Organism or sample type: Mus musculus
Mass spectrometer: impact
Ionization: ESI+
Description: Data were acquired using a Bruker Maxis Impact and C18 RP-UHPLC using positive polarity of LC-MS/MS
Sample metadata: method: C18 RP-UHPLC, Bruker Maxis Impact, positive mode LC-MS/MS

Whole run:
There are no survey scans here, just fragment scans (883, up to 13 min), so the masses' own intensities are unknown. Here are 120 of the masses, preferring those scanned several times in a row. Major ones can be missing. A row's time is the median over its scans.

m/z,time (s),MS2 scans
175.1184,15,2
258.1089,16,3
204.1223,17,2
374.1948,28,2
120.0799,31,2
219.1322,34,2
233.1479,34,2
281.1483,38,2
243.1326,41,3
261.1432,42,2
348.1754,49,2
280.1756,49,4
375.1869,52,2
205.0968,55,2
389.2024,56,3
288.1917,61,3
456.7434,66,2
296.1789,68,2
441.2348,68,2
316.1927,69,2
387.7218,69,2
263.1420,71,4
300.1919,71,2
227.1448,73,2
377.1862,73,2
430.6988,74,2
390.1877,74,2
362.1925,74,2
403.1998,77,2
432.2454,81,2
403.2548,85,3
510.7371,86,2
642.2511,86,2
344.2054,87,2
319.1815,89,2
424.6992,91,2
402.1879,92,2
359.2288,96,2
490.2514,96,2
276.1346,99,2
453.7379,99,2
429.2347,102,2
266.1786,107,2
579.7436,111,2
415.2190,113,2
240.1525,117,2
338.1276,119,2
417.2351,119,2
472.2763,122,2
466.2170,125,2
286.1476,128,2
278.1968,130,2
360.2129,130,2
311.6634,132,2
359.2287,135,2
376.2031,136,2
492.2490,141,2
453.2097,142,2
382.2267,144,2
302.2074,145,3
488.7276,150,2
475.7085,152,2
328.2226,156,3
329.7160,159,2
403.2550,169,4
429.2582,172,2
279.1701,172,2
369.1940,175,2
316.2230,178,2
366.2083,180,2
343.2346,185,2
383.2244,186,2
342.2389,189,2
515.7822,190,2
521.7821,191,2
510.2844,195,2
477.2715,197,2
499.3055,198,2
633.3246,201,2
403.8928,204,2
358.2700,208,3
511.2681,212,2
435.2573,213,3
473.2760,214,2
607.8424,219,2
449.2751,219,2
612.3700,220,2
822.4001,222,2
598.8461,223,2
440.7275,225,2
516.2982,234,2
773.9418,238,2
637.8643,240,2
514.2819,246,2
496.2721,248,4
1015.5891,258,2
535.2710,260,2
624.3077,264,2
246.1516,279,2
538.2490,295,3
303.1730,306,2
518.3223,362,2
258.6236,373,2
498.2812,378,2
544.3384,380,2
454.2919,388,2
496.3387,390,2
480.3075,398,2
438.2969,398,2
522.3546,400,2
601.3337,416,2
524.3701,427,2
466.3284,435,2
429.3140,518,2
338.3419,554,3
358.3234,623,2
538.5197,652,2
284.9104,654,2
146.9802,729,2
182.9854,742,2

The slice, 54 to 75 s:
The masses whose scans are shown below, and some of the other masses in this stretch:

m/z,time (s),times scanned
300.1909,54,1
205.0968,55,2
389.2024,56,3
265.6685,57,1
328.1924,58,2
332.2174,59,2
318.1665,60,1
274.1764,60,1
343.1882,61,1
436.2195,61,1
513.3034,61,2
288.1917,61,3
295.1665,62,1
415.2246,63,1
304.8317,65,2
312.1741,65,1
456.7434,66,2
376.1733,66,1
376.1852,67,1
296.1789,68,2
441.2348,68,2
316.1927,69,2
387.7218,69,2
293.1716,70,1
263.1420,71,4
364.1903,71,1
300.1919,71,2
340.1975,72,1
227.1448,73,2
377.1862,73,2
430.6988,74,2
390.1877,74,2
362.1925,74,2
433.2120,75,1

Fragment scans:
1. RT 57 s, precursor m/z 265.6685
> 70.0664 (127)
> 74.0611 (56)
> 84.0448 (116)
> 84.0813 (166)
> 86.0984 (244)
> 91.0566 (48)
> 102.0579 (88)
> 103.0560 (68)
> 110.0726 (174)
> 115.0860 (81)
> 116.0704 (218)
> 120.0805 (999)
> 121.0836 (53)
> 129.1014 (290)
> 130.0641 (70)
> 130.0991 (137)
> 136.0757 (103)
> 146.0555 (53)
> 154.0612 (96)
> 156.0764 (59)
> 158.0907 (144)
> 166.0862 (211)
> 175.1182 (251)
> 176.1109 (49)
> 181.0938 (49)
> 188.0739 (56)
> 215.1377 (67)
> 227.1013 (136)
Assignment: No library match. No confident formula.

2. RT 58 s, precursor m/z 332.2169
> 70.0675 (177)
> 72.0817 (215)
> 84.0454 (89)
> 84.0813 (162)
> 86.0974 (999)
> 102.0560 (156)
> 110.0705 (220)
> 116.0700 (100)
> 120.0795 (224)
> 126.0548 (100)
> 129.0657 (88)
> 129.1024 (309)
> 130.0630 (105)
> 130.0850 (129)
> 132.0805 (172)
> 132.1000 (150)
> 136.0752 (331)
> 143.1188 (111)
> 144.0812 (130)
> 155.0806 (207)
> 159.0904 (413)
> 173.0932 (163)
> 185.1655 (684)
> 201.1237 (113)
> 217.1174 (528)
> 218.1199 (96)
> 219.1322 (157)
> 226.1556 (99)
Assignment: C15H30N3O5+; most likely C15H29N3O5 as [M+H]+. No structure assigned.
Fragment ions:
  84.0813 C5H10N+
  110.0705 C5H8N3+
  116.0700 C5H10NO2+
  126.0548 C6H8NO2+
  129.0657 C5H9N2O2+
  132.0805 C9H10N+
  136.0752 C8H10NO+
  144.0812 C10H10N+
  155.0806 C7H11N2O2+
  185.1655 C10H21N2O+
  201.1237 C9H17N2O3+
  217.1174 C9H17N2O4+
  226.1556 C11H20N3O2+

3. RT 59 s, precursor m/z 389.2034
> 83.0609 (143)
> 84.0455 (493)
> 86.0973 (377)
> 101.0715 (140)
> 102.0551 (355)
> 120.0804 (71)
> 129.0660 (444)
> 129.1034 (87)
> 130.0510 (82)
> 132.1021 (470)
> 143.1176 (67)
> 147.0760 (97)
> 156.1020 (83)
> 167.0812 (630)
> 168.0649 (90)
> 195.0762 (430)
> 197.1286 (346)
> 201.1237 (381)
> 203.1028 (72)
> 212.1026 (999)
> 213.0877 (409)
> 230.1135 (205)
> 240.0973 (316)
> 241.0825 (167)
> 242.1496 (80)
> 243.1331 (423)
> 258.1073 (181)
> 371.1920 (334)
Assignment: Tentatively Glu-Gln-Leu, CC(C)CC(NC(=O)C(CCC(N)=O)NC(=O)C(N)CCC(=O)O)C(=O)O or a related isomer (C16H28N4O7, [M+H]+).
Possible structures for C16H28N4O7 [M+H]+ (probability):
  19% Glu-Gln-Leu, CC(C)CC(NC(=O)C(CCC(N)=O)NC(=O)C(N)CCC(=O)O)C(=O)O
  6% Gln-Glu-Ile, CCC(C)C(NC(=O)C(CCC(=O)O)NC(=O)C(N)CCC(N)=O)C(=O)O
  5% Gln-Glu-Leu, CC(C)CC(NC(=O)C(CCC(=O)O)NC(=O)C(N)CCC(N)=O)C(=O)O
  4% Glu-Gln-Ile, CCC(C)C(NC(=O)C(CCC(N)=O)NC(=O)C(N)CCC(=O)O)C(=O)O
  66% none of these
Fragment ions:
  83.0609 C4H7N2+
  101.0715 C4H9N2O+
  102.0551 C4H8NO2+
  129.0660 C5H9N2O2+
  132.1021 C6H14NO2+
  143.1176 C7H15N2O+
  147.0760 C5H11N2O3+
  156.1020 C8H14NO2+
  167.0812 C8H11N2O2+
  168.0649 C8H10NO3+
  195.0762 C9H11N2O3+
  197.1286 C10H17N2O2+
  201.1237 C9H17N2O3+
  203.1028 C8H15N2O4+
  212.1026 C9H14N3O3+
  213.0877 C9H13N2O4+
  230.1135 C9H16N3O4+
  240.0973 C10H14N3O4+
  241.0825 C10H13N2O5+
  242.1496 C11H20N3O3+
  243.1331 C11H19N2O4+
  258.1073 C10H16N3O5+
  371.1920 C16H27N4O6+ (H2O lost)

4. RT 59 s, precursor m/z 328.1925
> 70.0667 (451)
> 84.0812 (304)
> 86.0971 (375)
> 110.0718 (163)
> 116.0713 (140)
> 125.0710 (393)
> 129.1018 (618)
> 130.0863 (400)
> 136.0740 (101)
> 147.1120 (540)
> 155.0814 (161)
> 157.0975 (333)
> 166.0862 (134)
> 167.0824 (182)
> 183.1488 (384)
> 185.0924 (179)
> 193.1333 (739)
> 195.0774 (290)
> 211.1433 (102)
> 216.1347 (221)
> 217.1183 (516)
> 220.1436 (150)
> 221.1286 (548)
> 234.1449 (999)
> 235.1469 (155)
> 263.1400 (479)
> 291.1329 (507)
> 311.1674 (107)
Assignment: Best ion formula, uncertain: C17H30NO3S+. This spectrum alone may not be enough to confirm it. Some main peaks are unassigned, so the spectrum may be mixed.

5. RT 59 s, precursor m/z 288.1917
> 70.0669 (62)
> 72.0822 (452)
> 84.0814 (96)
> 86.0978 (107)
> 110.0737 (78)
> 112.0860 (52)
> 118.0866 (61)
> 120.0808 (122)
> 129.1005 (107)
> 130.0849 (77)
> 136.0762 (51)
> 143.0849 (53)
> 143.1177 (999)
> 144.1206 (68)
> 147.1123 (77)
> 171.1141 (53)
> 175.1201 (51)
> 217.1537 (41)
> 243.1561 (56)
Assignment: Best ion formula, uncertain: C13H26N3O4+.
Fragment ions:
  84.0814 C5H10N+
  112.0860 C5H10N3+
  118.0866 C5H12NO2+
  136.0762 C8H10NO+
  143.0849 C11H11+
  143.1177 C7H15N2O+
  147.1123 C6H15N2O2+
  217.1537 C10H21N2O3+ (C3H5NO lost)

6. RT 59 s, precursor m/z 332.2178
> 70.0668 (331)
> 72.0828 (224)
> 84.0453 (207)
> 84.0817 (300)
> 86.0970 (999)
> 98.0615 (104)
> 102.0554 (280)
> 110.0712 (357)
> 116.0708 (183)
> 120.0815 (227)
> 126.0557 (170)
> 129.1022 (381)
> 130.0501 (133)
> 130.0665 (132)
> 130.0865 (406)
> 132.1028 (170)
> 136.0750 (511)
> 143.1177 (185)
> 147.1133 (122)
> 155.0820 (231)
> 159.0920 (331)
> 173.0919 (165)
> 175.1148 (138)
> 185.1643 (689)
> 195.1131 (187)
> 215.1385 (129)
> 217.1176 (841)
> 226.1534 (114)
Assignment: Best ion formula, uncertain: C15H30N3O5+.
Possible structures for C15H29N3O5 [M+H]+ (probability):
  6% Leu-Val-Thr, CC(C)CC(N)C(=O)NC(C(=O)NC(C(=O)O)C(C)O)C(C)C
  6% Val-Ile-Thr, CCC(C)C(NC(=O)C(N)C(C)C)C(=O)NC(C(=O)O)C(C)O
  5% Ile-Ser-Ile, CCC(C)C(N)C(=O)NC(CO)C(=O)NC(C(=O)O)C(C)CC
  4% Ile-Val-Thr, CCC(C)C(N)C(=O)NC(C(=O)NC(C(=O)O)C(C)O)C(C)C
  3% CC(C)CC(N)C(=O)NC(C(=O)NC(CCO)C(=O)O)C(C)C (in silico)
  76% none of these
Fragment ions:
  86.0970 C5H12N+
  102.0554 C4H8NO2+
  110.0712 C5H8N3+
  116.0708 C5H10NO2+
  126.0557 C6H8NO2+
  130.0501 C5H8NO3+
  130.0865 C6H12NO2+
  132.1028 C6H14NO2+
  136.0750 C8H10NO+
  143.1177 C7H15N2O+
  147.1133 C6H15N2O2+
  155.0820 C7H11N2O2+
  159.0920 C10H11N2+
  173.0919 C7H13N2O3+
  185.1643 C10H21N2O+
  215.1385 C10H19N2O3+
  217.1176 C9H17N2O4+

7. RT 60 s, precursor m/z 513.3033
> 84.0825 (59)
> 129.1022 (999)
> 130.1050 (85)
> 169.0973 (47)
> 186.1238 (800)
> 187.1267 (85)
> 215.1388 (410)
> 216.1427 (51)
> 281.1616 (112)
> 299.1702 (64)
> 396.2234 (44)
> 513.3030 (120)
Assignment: C23H41N6O7+; most likely C23H40N6O7 as [M+H]+. No structure assigned.
Possible structures for C23H40N6O7 [M+H]+ (probability):
  13% CC(=O)NC(C)C(=O)NCC(=O)NC(CCCCN)C(=O)N1CCCC1C(=O)NC(C(=O)O)C(C)C (in silico)
  87% none of these
Fragment ions:
  169.0973 C8H13N2O2+
  186.1238 C8H16N3O2+
  215.1388 C10H19N2O3+
  299.1702 C13H23N4O4+
  396.2234 C18H30N5O5+
  513.3030 C23H41N6O7+ (precursor)

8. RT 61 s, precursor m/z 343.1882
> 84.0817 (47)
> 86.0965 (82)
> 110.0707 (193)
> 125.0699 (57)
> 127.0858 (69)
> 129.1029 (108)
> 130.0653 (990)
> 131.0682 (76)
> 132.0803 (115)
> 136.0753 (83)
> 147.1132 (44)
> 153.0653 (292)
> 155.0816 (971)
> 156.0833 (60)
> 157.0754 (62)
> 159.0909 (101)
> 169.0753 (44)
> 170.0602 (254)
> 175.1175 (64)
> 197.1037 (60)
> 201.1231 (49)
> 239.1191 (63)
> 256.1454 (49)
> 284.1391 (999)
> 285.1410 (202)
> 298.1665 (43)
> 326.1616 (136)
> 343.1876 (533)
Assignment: Tentatively NC(N)=NCCCC1NC(=O)C(Cc2c[nH]c3ccccc23)NC1=O or a related isomer (C17H22N6O2, [M+H]+). Class: Indoles and derivatives.
Fragment ions:
  86.0965 C5H12N+
  110.0707 C5H8N3+
  125.0699 C6H9N2O+
  127.0858 C6H11N2O+
  130.0653 C9H8N+
  132.0803 C9H10N+
  136.0753 C8H10NO+
  147.1132 C6H15N2O2+
  153.0653 C7H9N2O2+
  155.0816 C7H11N2O2+
  157.0754 C10H9N2+
  159.0909 C10H11N2+
  169.0753 C11H9N2+
  170.0602 C11H8NO+
  197.1037 C8H13N4O2+
  256.1454 C15H18N3O+ (C2H5N3O lost)
  284.1391 C16H18N3O2+ (CH5N3 lost)
  298.1665 C16H20N5O+ (CH3NO lost)
  326.1616 C17H20N5O2+ (NH3 lost)
  343.1876 C17H23N6O2+ (precursor)

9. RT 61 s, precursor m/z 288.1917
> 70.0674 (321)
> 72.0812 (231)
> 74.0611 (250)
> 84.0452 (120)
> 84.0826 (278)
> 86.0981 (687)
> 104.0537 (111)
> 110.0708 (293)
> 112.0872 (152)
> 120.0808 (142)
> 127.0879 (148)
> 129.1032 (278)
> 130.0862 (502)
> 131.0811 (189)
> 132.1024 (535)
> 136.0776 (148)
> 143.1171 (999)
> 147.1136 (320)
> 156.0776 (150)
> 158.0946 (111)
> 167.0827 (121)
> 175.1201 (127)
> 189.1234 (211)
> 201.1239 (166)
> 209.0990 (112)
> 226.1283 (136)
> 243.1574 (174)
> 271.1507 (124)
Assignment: C13H26N3O4+; most likely C13H25N3O4 as [M+H]+. No structure assigned.
Possible structures for C13H25N3O4 [M+H]+ (probability):
  20% Gly-Ile-Val, CCC(C)C(NC(=O)CN)C(=O)NC(C(=O)O)C(C)C
  13% Gly-Val-Ile, CCC(C)C(NC(=O)C(NC(=O)CN)C(C)C)C(=O)O
  11% Val-Gly-Ile, CCC(C)C(NC(=O)CNC(=O)C(N)C(C)C)C(=O)O
  6% Val-Gly-Leu, CC(C)CC(NC(=O)CNC(=O)C(N)C(C)C)C(=O)O
  50% none of these
Fragment ions:
  72.0812 C4H10N+
  84.0452 C4H6NO+
  110.0708 C5H8N3+
  112.0872 C5H10N3+
  130.0862 C6H12NO2+
  131.0811 C5H11N2O2+
  132.1024 C6H14NO2+
  143.1171 C7H15N2O+
  147.1136 C6H15N2O2+
  189.1234 C8H17N2O3+ (C5H9NO lost)
  201.1239 C9H17N2O3+ (C4H9NO lost)

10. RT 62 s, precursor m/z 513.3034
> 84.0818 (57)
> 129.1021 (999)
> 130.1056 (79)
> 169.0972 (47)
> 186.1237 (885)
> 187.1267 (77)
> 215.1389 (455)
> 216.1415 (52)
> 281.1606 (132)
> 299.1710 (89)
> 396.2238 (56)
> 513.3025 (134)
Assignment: C23H41N6O7+; most likely C23H40N6O7 as [M+H]+. No structure assigned.
Possible structures for C23H40N6O7 [M+H]+ (probability):
  13% CC(=O)NC(C)C(=O)NCC(=O)NC(CCCCN)C(=O)N1CCCC1C(=O)NC(C(=O)O)C(C)C (in silico)
  87% none of these
Fragment ions:
  169.0972 C8H13N2O2+
  186.1237 C8H16N3O2+
  215.1389 C10H19N2O3+
  299.1710 C13H23N4O4+
  396.2238 C18H30N5O5+
  513.3025 C23H41N6O7+ (precursor)

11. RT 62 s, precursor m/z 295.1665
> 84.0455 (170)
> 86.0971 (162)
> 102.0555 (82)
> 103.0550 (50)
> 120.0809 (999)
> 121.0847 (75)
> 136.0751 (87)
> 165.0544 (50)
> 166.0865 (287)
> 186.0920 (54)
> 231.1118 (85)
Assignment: C15H23N2O4+; most likely C15H22N2O4 as [M+H]+. No structure assigned. Class: Carboxylic acids and derivatives.
Possible structures for C15H22N2O4 [M+H]+ (probability):
  14% 2-(6-aminohexanoylamino)-3-(4-hydroxyphenyl)propanoic acid, NCCCCCC(=O)NC(Cc1ccc(O)cc1)C(=O)O
  13% H-Leu-Tyr-OH, CC(C)CC(N)C(=O)NC(Cc1ccc(O)cc1)C(=O)O
  4% Ile-Tyr, CCC(C)C(N)C(=O)NC(Cc1ccc(O)cc1)C(=O)O
  69% none of these
Fragment ions:
  86.0971 C5H12N+
  102.0555 C4H8NO2+
  103.0550 C8H7+
  136.0751 C8H10NO+
  165.0544 C9H9O3+
  166.0865 C9H12NO2+
  186.0920 C12H12NO+
  231.1118 C13H15N2O2+

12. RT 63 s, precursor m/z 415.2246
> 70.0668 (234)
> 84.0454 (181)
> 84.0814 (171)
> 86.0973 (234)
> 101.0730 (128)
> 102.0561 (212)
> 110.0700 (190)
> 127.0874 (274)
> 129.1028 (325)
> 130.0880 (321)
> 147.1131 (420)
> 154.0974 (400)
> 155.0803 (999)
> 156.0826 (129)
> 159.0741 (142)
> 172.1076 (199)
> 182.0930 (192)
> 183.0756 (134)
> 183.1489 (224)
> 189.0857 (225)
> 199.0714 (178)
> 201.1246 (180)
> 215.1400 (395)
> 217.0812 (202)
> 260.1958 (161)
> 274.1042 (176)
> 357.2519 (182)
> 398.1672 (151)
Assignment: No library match. No confident formula. By mass alone: 172.1076 C7H14N3O2+, 84.0814 C5H10N+.

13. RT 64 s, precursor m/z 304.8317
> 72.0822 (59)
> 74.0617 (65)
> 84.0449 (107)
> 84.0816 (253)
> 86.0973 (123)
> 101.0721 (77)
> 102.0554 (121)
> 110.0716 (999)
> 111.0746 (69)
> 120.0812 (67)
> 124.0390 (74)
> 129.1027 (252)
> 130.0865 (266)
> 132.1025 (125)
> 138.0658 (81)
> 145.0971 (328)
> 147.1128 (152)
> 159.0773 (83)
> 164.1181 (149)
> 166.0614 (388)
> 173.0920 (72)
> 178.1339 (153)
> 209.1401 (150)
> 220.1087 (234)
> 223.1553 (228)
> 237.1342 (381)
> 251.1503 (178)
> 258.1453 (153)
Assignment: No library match. No confident formula. By mass alone: 102.0554 C4H8NO2+, 84.0449 C4H6NO+.

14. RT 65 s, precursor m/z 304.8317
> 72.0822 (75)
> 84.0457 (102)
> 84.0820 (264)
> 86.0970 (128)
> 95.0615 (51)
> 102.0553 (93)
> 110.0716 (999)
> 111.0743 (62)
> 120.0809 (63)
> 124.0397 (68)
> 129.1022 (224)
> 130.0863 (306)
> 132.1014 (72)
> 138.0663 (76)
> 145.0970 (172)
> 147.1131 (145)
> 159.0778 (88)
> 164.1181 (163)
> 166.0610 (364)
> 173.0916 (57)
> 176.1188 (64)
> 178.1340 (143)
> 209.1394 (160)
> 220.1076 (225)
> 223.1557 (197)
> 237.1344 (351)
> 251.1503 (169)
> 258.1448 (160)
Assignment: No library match. No confident formula. By mass alone: 102.0553 C4H8NO2+, 86.0970 C5H12N+.

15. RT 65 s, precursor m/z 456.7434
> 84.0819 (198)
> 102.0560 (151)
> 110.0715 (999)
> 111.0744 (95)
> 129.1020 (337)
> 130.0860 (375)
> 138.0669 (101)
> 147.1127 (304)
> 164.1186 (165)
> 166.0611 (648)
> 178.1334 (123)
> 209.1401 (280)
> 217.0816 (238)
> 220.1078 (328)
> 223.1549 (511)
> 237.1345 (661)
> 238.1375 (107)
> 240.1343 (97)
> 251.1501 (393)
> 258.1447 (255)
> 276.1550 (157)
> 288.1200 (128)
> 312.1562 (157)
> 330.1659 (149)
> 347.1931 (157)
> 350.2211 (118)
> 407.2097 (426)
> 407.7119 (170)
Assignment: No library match. No confident formula. By mass alone: 147.1127 C6H15N2O2+.

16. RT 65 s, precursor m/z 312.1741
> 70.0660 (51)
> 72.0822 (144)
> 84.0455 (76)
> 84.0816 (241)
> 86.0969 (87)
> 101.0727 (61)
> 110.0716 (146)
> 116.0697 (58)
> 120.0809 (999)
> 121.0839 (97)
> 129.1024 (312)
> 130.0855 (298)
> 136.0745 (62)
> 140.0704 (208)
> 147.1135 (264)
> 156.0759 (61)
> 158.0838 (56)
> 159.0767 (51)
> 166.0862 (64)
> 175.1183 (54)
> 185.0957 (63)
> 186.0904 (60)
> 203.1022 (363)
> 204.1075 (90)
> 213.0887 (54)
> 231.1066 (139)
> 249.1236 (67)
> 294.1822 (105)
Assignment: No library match. No confident formula. By mass alone: 156.0759 C6H10N3O2+, 140.0704 C7H10NO2+, 116.0697 C5H10NO2+, 86.0969 C5H12N+.

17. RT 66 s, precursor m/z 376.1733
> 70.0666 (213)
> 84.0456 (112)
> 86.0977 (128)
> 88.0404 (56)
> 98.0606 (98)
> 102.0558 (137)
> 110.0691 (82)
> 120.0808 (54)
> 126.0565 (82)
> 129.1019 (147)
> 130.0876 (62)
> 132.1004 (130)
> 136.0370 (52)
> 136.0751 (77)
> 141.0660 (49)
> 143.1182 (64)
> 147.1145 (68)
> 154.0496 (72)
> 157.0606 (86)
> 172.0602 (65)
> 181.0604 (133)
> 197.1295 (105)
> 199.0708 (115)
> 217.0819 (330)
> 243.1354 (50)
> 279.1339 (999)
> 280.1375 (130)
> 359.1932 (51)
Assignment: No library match. No confident formula. By mass alone: 157.0606 C6H9N2O3+, 154.0496 C7H8NO3+, 143.1182 C7H15N2O+, 98.0606 C5H8NO+.

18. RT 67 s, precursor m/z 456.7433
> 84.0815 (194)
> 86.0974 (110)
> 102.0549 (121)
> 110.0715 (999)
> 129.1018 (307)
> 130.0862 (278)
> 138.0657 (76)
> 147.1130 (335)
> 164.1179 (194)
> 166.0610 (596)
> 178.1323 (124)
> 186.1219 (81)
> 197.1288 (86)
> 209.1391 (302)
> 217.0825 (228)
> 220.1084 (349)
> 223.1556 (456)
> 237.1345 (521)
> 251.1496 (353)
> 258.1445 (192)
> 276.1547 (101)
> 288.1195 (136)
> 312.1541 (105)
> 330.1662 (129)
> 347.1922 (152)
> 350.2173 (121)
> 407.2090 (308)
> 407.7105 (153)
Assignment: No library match. No confident formula. By mass alone: 164.1179 C9H14N3+, 138.0657 C6H8N3O+, 130.0862 C6H12NO2+, 102.0549 C4H8NO2+, 84.0815 C5H10N+.

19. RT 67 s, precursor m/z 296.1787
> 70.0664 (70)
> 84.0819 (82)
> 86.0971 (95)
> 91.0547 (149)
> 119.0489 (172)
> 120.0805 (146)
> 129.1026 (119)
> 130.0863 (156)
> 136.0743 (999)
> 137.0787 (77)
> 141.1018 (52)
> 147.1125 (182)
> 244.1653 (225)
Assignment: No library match. No confident formula. By mass alone: 91.0547 C7H7+, 86.0971 C5H12N+.

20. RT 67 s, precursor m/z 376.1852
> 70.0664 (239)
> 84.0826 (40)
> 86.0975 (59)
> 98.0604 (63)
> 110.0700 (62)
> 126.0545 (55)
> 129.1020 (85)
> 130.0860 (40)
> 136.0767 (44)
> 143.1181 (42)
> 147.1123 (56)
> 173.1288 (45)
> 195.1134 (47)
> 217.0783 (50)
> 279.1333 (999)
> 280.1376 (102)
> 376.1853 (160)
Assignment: Tentatively Pro-Pro-Tyr, O=C(O)C(Cc1ccc(O)cc1)NC(=O)C1CCCN1C(=O)C1CCCN1 or a related isomer (C19H25N3O5, [M+H]+). Class: Polypeptides.
Fragment ions:
  98.0604 C5H8NO+
  126.0545 C6H8NO2+
  130.0860 C6H12NO2+
  143.1181 C7H15N2O+
  147.1123 C6H15N2O2+
  173.1288 C8H17N2O2+
  195.1134 C10H15N2O2+
  279.1333 C14H19N2O4+ (C5H7NO lost)
  376.1853 C19H26N3O5+ (precursor)

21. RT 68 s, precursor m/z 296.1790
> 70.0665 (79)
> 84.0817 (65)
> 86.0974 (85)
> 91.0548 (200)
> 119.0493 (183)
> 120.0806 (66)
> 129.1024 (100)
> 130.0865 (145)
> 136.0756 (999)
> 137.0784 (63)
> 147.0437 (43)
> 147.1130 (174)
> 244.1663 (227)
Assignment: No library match. No confident formula. By mass alone: 136.0756 C8H10NO+, 91.0548 C7H7+.

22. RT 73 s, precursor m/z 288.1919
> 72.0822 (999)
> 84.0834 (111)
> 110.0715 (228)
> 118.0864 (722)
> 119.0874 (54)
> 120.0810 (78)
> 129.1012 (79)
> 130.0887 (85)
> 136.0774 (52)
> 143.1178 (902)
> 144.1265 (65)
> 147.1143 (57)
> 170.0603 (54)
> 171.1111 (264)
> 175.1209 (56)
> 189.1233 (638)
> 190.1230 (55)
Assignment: C13H26N3O4+; most likely C13H25N3O4 as [M+H]+. No structure assigned. Class: Polypeptides.
Possible structures for C13H25N3O4 [M+H]+ (probability):
  52% Val-Ala-Val, CC(NC(=O)C(N)C(C)C)C(=O)NC(C(=O)O)C(C)C
  48% none of these
Fragment ions:
  110.0715 C5H8N3+
  118.0864 C5H12NO2+
  143.1178 C7H15N2O+
  189.1233 C8H17N2O3+ (C5H9NO lost)
  190.1230 C12H16NO+

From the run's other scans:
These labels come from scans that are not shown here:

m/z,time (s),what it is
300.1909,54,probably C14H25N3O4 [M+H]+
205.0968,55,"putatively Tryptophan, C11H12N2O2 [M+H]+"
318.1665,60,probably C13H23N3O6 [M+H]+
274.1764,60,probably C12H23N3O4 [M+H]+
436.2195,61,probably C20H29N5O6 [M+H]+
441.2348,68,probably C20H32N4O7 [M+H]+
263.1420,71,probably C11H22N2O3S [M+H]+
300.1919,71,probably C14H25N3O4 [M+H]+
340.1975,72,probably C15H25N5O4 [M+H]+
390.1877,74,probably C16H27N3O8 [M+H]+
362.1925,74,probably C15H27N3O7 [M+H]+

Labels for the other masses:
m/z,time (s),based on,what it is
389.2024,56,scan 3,"tentatively Glu-Gln-Leu or an isomer, C16H28N4O7 [M+H]+"
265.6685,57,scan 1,not assigned
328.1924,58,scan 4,tentatively C17H30NO3S+ (the spectrum may be mixed)
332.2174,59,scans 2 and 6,probably C15H29N3O5 [M+H]+
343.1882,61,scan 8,"tentatively NC(N)=NCCCC1NC(=O)C(Cc2c[nH]c3ccccc23)NC1=O or an isomer, C17H22N6O2 [M+H]+"
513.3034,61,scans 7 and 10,probably C23H40N6O7 [M+H]+
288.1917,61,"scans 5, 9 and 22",probably C13H25N3O4 [M+H]+
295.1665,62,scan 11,probably C15H22N2O4 [M+H]+
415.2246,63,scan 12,not assigned
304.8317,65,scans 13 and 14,not assigned
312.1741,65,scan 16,not assigned
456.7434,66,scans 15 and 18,not assigned
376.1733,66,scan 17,not assigned
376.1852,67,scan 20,"tentatively Pro-Pro-Tyr or an isomer, C19H25N3O5 [M+H]+"
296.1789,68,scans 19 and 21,not assigned
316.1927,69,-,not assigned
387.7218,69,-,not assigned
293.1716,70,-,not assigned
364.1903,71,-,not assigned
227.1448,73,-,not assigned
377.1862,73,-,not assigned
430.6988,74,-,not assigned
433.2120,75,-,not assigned